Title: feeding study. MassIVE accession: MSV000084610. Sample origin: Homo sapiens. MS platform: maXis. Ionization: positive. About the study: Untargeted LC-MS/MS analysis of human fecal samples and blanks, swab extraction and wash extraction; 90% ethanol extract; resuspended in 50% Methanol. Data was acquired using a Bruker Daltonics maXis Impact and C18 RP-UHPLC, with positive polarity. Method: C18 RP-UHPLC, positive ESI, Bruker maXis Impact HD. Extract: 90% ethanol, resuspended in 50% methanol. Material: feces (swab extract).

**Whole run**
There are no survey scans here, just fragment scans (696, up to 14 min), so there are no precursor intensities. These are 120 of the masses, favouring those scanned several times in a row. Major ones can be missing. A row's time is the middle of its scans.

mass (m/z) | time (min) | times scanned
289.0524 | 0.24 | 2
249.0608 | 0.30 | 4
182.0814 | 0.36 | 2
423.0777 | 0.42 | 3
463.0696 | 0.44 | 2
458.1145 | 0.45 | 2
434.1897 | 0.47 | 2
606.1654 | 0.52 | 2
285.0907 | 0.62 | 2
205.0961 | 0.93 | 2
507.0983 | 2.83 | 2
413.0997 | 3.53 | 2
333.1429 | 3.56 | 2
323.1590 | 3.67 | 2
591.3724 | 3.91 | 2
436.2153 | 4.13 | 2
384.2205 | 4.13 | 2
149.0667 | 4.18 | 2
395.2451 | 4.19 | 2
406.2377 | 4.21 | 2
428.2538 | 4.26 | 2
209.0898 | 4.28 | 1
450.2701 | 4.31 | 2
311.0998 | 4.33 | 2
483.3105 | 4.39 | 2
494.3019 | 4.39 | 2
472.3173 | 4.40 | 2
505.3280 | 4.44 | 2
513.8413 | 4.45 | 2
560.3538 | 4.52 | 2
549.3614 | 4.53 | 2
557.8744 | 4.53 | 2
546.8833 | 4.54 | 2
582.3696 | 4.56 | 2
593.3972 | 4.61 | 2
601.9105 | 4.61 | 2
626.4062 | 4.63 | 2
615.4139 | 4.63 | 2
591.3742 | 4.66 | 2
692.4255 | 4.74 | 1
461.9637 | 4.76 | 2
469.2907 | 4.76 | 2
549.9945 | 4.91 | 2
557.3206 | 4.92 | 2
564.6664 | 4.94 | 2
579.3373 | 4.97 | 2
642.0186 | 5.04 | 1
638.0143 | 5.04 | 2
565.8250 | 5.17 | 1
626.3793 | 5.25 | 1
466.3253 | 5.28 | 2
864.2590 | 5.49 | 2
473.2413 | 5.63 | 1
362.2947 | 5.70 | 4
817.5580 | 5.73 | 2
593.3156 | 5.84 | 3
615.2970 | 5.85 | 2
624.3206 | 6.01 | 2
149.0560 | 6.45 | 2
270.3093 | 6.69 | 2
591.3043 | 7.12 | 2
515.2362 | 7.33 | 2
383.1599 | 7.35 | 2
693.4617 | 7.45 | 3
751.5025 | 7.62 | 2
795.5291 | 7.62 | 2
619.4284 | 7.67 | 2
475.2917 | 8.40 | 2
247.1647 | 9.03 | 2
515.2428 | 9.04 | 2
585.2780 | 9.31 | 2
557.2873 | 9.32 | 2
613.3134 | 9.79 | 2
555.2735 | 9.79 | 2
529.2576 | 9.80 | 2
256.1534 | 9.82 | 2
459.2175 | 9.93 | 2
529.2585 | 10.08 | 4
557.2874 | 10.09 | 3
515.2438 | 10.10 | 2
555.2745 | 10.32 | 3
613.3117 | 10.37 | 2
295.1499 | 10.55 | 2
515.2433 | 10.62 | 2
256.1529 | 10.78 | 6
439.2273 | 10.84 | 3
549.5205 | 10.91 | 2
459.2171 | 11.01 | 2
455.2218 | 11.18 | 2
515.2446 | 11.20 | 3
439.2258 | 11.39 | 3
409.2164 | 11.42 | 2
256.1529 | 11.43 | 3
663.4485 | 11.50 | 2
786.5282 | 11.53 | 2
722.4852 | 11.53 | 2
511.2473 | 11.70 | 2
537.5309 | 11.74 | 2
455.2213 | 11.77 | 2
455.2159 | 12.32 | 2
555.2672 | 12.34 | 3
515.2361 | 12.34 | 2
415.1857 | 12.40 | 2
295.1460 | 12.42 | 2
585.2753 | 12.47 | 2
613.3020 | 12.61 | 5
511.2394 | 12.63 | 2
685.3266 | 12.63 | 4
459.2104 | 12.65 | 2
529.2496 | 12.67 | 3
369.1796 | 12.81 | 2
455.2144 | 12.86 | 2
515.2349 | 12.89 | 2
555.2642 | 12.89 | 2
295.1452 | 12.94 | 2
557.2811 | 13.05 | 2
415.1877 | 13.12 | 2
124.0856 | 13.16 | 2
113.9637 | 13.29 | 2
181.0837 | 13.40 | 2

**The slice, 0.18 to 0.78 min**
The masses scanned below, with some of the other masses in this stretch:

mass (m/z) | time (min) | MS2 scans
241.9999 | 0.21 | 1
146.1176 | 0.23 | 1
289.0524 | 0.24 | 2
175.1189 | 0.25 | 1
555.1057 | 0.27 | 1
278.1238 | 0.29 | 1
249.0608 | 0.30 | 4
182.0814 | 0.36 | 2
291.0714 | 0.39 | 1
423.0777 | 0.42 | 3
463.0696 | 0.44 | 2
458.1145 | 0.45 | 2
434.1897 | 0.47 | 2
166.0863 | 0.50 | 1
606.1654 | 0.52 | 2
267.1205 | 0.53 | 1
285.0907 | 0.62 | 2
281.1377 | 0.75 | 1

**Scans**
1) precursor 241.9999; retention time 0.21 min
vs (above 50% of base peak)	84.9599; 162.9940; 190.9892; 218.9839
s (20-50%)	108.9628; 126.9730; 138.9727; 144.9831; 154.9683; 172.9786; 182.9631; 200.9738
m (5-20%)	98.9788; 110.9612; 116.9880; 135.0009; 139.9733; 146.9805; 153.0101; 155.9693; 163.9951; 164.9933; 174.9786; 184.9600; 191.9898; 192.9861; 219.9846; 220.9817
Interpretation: Likely inorganic or metal-containing ion. Confidence 0.80.

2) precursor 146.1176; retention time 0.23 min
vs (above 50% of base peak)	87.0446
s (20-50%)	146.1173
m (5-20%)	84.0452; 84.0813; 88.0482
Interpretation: Tentatively Acetylcholine, CC(=O)OCC[N+](C)(C)C (C7H16NO2, [M]+). Confidence 0.56.
Peak assignments:
  m/z 84.0452 C4H6NO+
  m/z 84.0813 C5H10N+ (C2H6O2 lost)
  m/z 87.0446 C4H7O2+ (C3H9N lost)
  m/z 146.1173 C7H16NO2+ precursor
Ranked candidates for C7H16NO2 [M]+:
  Acetylcholine, CC(=O)OCC[N+](C)(C)C: 56%
  Deoxycarnitine, C[N+](C)(C)CCCC(=O)O: 9%
  other: 35%

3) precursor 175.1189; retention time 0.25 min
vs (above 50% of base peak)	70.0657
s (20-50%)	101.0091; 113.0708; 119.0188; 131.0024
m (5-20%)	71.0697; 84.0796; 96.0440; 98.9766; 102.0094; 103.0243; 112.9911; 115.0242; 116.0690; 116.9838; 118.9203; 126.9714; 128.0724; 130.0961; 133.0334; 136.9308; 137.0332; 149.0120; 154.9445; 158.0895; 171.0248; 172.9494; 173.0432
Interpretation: Tentatively Arginine, NC(N)=NCCCC(N)C(=O)O (C6H14N4O2, [M+H]+). Much of the strong signal is not assigned to this ion.

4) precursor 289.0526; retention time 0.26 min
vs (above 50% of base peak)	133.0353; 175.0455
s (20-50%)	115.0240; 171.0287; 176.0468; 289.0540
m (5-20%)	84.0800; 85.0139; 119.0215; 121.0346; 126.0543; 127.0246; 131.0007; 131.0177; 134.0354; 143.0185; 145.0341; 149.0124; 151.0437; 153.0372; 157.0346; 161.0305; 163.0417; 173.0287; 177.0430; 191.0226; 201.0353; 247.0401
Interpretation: Neutral losses: C2H2O to 247.0401. Small ions: 84.0800 C5H10N+. No formula scored well. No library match.

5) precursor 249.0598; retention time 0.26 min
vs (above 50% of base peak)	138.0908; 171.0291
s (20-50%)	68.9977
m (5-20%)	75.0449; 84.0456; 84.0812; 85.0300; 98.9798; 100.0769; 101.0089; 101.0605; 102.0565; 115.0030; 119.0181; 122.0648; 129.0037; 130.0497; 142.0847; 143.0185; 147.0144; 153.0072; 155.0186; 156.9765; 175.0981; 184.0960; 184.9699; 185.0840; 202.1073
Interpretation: Neutral losses: C6H12O6 to 68.9977. Small ions: 115.0030 C4H3O4+, 102.0565 C4H8NO2+, 85.0300 C4H5O2+, 84.0456 C4H6NO+, 75.0449 C3H7O2+. No formula scored well. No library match.

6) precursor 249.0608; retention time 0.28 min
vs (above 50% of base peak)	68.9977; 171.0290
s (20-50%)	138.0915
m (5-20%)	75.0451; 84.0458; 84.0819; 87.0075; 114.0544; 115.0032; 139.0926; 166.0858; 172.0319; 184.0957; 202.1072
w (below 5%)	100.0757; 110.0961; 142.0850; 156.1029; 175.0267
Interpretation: Neutral losses: C6H12O6 to 68.9977. Small ions: 87.0075 C3H3O3+, 84.0458 C4H6NO+, 75.0451 C3H7O2+. No formula scored well. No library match.

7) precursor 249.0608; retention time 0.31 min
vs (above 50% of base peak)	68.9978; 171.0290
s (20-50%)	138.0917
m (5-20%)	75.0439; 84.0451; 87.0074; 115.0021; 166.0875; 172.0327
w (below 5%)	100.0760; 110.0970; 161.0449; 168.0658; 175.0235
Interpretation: Neutral losses: C6H12O6 to 68.9978. Small ions: 115.0021 C4H3O4+, 87.0074 C3H3O3+, 84.0451 C4H6NO+, 75.0439 C3H7O2+. Formula candidates: C10H9N4O4+ 0.09. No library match.

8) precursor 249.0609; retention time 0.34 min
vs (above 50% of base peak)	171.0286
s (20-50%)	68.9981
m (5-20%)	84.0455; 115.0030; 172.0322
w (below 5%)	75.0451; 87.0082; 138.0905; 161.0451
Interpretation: Neutral losses: C6H12O6 to 68.9981. Small ions: 115.0030 C4H3O4+, 84.0455 C4H6NO+. Formula candidates: C10H9N4O4+ 0.12. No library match.

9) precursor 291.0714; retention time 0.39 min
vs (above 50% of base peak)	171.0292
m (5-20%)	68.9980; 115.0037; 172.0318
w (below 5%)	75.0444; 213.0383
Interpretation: Ion formula probably C10H12N4NaO5+. Another ion of the same compound would help confirm this. Confidence 0.63.
Peak assignments:
  m/z 68.9980 C3HO2+
  m/z 75.0444 C3H7O2+
  m/z 115.0037 C4H3O4+

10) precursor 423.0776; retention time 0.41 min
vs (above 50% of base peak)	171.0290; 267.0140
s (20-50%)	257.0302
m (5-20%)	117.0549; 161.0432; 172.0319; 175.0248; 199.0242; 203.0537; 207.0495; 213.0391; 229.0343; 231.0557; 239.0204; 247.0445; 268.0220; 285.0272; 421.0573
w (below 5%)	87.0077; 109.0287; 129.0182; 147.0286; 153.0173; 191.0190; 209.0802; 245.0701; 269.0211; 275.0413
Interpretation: Ion C15H19O14+, likely [M+H]+ of C15H18O14; structure open. Confidence 0.81.
Peak assignments:
  m/z 87.0077 C3H3O3+
  m/z 117.0549 C5H9O3+
  m/z 129.0182 C5H5O4+
  m/z 161.0432 C6H9O5+
  m/z 171.0290 C7H7O5+
  m/z 175.0248 C6H7O6+
  m/z 191.0190 C6H7O7+
  m/z 199.0242 C8H7O6+
  m/z 203.0537 C8H11O6+
  m/z 207.0495 C7H11O7+
  m/z 213.0391 C9H9O6+
  m/z 229.0343 C9H9O7+
  m/z 239.0204 C10H7O7+
  m/z 247.0445 C9H11O8+
  m/z 257.0302 C10H9O8+
  m/z 275.0413 C10H11O9+
  m/z 285.0272 C11H9O9+

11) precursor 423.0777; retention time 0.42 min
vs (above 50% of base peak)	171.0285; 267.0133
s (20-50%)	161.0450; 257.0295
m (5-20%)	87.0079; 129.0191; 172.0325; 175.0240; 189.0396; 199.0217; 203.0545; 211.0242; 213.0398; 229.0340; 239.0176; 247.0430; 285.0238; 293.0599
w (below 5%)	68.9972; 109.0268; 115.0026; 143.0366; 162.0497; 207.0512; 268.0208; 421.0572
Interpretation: Ion C15H19O14+, likely [M+H]+ of C15H18O14; structure open. Confidence 0.82.
Peak assignments:
  m/z 87.0079 C3H3O3+
  m/z 109.0268 C6H5O2+
  m/z 115.0026 C4H3O4+
  m/z 129.0191 C5H5O4+
  m/z 161.0450 C6H9O5+
  m/z 171.0285 C7H7O5+
  m/z 175.0240 C6H7O6+
  m/z 189.0396 C7H9O6+
  m/z 199.0217 C8H7O6+
  m/z 203.0545 C8H11O6+
  m/z 211.0242 C9H7O6+
  m/z 213.0398 C9H9O6+
  m/z 229.0340 C9H9O7+
  m/z 239.0176 C10H7O7+
  m/z 247.0430 C9H11O8+
  m/z 257.0295 C10H9O8+
  m/z 285.0238 C11H9O9+

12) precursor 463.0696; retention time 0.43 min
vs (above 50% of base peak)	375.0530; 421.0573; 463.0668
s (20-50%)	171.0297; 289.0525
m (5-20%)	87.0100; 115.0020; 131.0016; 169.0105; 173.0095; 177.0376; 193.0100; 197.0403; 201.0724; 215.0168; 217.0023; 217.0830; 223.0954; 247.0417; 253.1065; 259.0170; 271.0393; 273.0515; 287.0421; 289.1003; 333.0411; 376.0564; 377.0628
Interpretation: Neutral losses: C2H2O to 421.0573. Small ions: 115.0020 C4H3O4+. No formula scored well. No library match.

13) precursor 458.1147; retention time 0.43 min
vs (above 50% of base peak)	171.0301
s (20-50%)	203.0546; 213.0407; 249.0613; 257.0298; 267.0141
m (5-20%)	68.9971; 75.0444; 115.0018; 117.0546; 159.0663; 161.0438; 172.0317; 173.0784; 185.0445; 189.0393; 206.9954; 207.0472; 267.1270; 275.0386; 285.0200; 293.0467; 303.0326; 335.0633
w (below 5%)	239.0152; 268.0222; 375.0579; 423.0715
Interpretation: Small ions: 117.0546 C5H9O3+, 115.0018 C4H3O4+, 75.0444 C3H7O2+. No formula scored well. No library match.

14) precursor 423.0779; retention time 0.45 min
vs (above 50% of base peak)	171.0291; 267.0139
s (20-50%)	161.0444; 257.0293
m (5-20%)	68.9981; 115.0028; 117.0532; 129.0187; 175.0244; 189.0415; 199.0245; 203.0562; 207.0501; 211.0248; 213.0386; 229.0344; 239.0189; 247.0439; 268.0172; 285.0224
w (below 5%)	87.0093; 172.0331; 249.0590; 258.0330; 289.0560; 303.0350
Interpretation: Ion C15H19O14+, likely [M+H]+ of C15H18O14; structure open. Confidence 0.82.
Peak assignments:
  m/z 68.9981 C3HO2+
  m/z 87.0093 C3H3O3+
  m/z 115.0028 C4H3O4+
  m/z 117.0532 C5H9O3+
  m/z 129.0187 C5H5O4+
  m/z 161.0444 C6H9O5+
  m/z 171.0291 C7H7O5+
  m/z 175.0244 C6H7O6+
  m/z 199.0245 C8H7O6+
  m/z 203.0562 C8H11O6+
  m/z 207.0501 C7H11O7+
  m/z 211.0248 C9H7O6+
  m/z 213.0386 C9H9O6+
  m/z 229.0344 C9H9O7+
  m/z 239.0189 C10H7O7+
  m/z 247.0439 C9H11O8+
  m/z 257.0293 C10H9O8+
  m/z 285.0224 C11H9O9+
  m/z 303.0350 C11H11O10+

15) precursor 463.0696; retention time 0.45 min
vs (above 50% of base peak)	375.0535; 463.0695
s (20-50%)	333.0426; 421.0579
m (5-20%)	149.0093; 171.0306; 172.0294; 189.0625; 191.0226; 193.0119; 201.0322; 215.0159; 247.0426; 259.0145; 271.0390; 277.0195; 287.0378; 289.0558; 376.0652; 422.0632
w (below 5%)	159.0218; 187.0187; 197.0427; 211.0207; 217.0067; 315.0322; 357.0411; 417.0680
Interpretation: Neutral losses: C2H2O to 421.0579, C6H8O6 to 287.0378. No formula scored well. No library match.

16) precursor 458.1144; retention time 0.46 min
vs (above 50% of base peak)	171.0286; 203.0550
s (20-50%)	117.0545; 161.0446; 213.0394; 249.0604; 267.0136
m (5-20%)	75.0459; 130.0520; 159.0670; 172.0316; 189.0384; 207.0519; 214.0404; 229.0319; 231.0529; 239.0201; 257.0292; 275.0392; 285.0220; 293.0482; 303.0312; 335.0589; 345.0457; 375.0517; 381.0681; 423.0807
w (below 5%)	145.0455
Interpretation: Small ions: 117.0545 C5H9O3+. No formula scored well. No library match.

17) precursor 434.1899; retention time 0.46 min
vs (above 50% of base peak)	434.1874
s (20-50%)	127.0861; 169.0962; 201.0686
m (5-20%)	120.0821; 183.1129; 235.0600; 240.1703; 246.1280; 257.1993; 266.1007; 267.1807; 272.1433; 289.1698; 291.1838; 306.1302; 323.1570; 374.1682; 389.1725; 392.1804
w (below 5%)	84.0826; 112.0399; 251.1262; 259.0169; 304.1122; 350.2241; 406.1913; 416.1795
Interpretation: Ion C17H32N5O4S2+, likely [M+H]+ of C17H31N5O4S2; structure open. This scan alone may not settle the call. Confidence 0.81.
Peak assignments:
  m/z 112.0399 C5H6NO2+
  m/z 120.0821 C8H10N+
  m/z 127.0861 C6H11N2O+
  m/z 169.0962 C8H13N2O2+
  m/z 183.1129 C9H15N2O2+
  m/z 240.1703 C12H22N3O2+
  m/z 246.1280 C10H20N3O2S+
  m/z 257.1993 C12H25N4O2+
  m/z 267.1807 C13H23N4O2+
  m/z 272.1433 C12H22N3O2S+
  m/z 289.1698 C12H25N4O2S+
  m/z 374.1682 C15H28N5O2S2+ (C2H4O2 lost)
  m/z 392.1804 C15H30N5O3S2+ (C2H2O lost)
  m/z 406.1913 C16H32N5O3S2+ (CO lost)
  m/z 416.1795 C17H30N5O3S2+ (H2O lost)
  m/z 434.1874 C17H32N5O4S2+ precursor

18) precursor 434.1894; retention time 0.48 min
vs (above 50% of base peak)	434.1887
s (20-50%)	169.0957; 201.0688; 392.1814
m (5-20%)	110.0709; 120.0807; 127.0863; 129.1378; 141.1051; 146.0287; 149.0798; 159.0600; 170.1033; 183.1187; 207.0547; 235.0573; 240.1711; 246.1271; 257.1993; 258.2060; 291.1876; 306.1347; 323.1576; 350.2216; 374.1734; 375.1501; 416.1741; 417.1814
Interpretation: Ion C17H32N5O4S2+, likely [M+H]+ of C17H31N5O4S2; structure open. This scan alone may not settle the call. Confidence 0.79.
Peak assignments:
  m/z 110.0709 C5H8N3+
  m/z 120.0807 C8H10N+
  m/z 127.0863 C6H11N2O+
  m/z 129.1378 C7H17N2+
  m/z 146.0287 C5H8NO2S+
  m/z 149.0798 C6H13O4+
  m/z 159.0600 C6H11N2OS+
  m/z 170.1033 C6H12N5O+
  m/z 240.1711 C12H22N3O2+
  m/z 246.1271 C10H20N3O2S+
  m/z 257.1993 C12H25N4O2+
  m/z 258.2060 C14H28NO3+
  m/z 291.1876 C12H27N4O2S+
  m/z 323.1576 C12H27N4O2S2+
  m/z 375.1501 C15H27N4O3S2+ (C2H5NO lost)
  m/z 392.1814 C15H30N5O3S2+ (C2H2O lost)
  m/z 416.1741 C17H30N5O3S2+ (H2O lost)
  m/z 434.1887 C17H32N5O4S2+ precursor

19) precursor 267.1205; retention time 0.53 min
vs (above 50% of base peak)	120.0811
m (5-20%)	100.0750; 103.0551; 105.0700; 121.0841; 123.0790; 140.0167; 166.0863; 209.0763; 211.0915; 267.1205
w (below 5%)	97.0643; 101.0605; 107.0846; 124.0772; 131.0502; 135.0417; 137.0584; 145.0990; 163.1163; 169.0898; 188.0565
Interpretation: Small ions: 120.0811 C8H10N+. Often a marker: 120.0811 (phenylalanine immonium); isomers are possible. No formula scored well. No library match.

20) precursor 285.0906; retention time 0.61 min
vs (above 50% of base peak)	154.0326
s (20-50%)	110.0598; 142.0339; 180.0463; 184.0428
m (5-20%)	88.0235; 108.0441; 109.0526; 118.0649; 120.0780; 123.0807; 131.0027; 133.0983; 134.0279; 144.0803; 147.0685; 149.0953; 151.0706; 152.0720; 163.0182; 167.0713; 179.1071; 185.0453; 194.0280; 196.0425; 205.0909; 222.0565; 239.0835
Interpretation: Neutral losses: C3H9NO2 to 194.0280. Formula candidates: C12H17N2O4S+ 0.65. Top candidate: [M+H]+ of C12H16N2O4S. Under C12H17N2O4S+: peaks explained: 239.0835 C11H15N2O2S+, 222.0565 C11H12NO2S+, 196.0425 C9H10NO2S+, 194.0280 C9H8NO2S+, 184.0428 C8H10NO2S+, 179.1071 C11H15O2+, 167.0713 C9H11O3+, 163.0182 C4H7N2O3S+, 154.0326 C7H8NOS+, 152.0720 C8H10NO2+, 151.0706 C4H11N2O4+, 149.0953 C10H13O+, 144.0803 C10H10N+, 134.0279 C4H8NO2S+, 133.0983 C5H13N2O2+, 118.0649 C8H8N+, 110.0598 C6H8NO+, 108.0441 C6H6NO+. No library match.

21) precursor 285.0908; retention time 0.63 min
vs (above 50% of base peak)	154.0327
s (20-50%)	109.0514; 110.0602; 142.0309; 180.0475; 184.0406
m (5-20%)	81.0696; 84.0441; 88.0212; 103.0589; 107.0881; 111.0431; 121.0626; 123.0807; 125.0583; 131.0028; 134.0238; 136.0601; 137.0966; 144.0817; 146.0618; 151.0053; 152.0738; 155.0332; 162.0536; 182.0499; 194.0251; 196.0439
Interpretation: Formula candidates: C12H17N2O4S+ 0.29. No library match.

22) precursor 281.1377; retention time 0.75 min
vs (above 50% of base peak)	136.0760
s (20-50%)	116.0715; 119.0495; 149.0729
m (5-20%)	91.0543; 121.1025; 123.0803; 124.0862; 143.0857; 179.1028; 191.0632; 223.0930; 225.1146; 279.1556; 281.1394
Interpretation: Small ions: 143.0857 C11H11+, 121.1025 C9H13+, 116.0715 C5H10NO2+. No formula scored well. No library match.

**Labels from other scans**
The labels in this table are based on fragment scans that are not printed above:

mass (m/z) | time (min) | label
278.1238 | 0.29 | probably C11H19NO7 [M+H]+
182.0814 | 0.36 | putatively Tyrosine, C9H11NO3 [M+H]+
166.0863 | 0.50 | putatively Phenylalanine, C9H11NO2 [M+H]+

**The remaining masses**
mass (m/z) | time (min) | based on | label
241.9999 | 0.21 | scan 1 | probably an inorganic or metal-containing ion
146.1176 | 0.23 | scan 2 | tentatively Acetylcholine, C7H16NO2 [M]+
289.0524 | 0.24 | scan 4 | no label
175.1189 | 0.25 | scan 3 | tentatively Arginine, C6H14N4O2 [M+H]+ (the spectrum may be mixed)
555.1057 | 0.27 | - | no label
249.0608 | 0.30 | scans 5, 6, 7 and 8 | no label
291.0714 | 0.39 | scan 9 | tentatively C10H12N4NaO5+
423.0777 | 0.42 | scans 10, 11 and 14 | probably C15H18O14 [M+H]+
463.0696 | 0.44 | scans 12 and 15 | no label
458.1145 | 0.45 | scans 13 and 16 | no label
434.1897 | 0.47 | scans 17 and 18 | probably C17H31N5O4S2 [M+H]+
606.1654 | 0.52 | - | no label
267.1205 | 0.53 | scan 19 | no label
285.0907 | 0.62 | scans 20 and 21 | no label
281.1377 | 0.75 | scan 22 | no label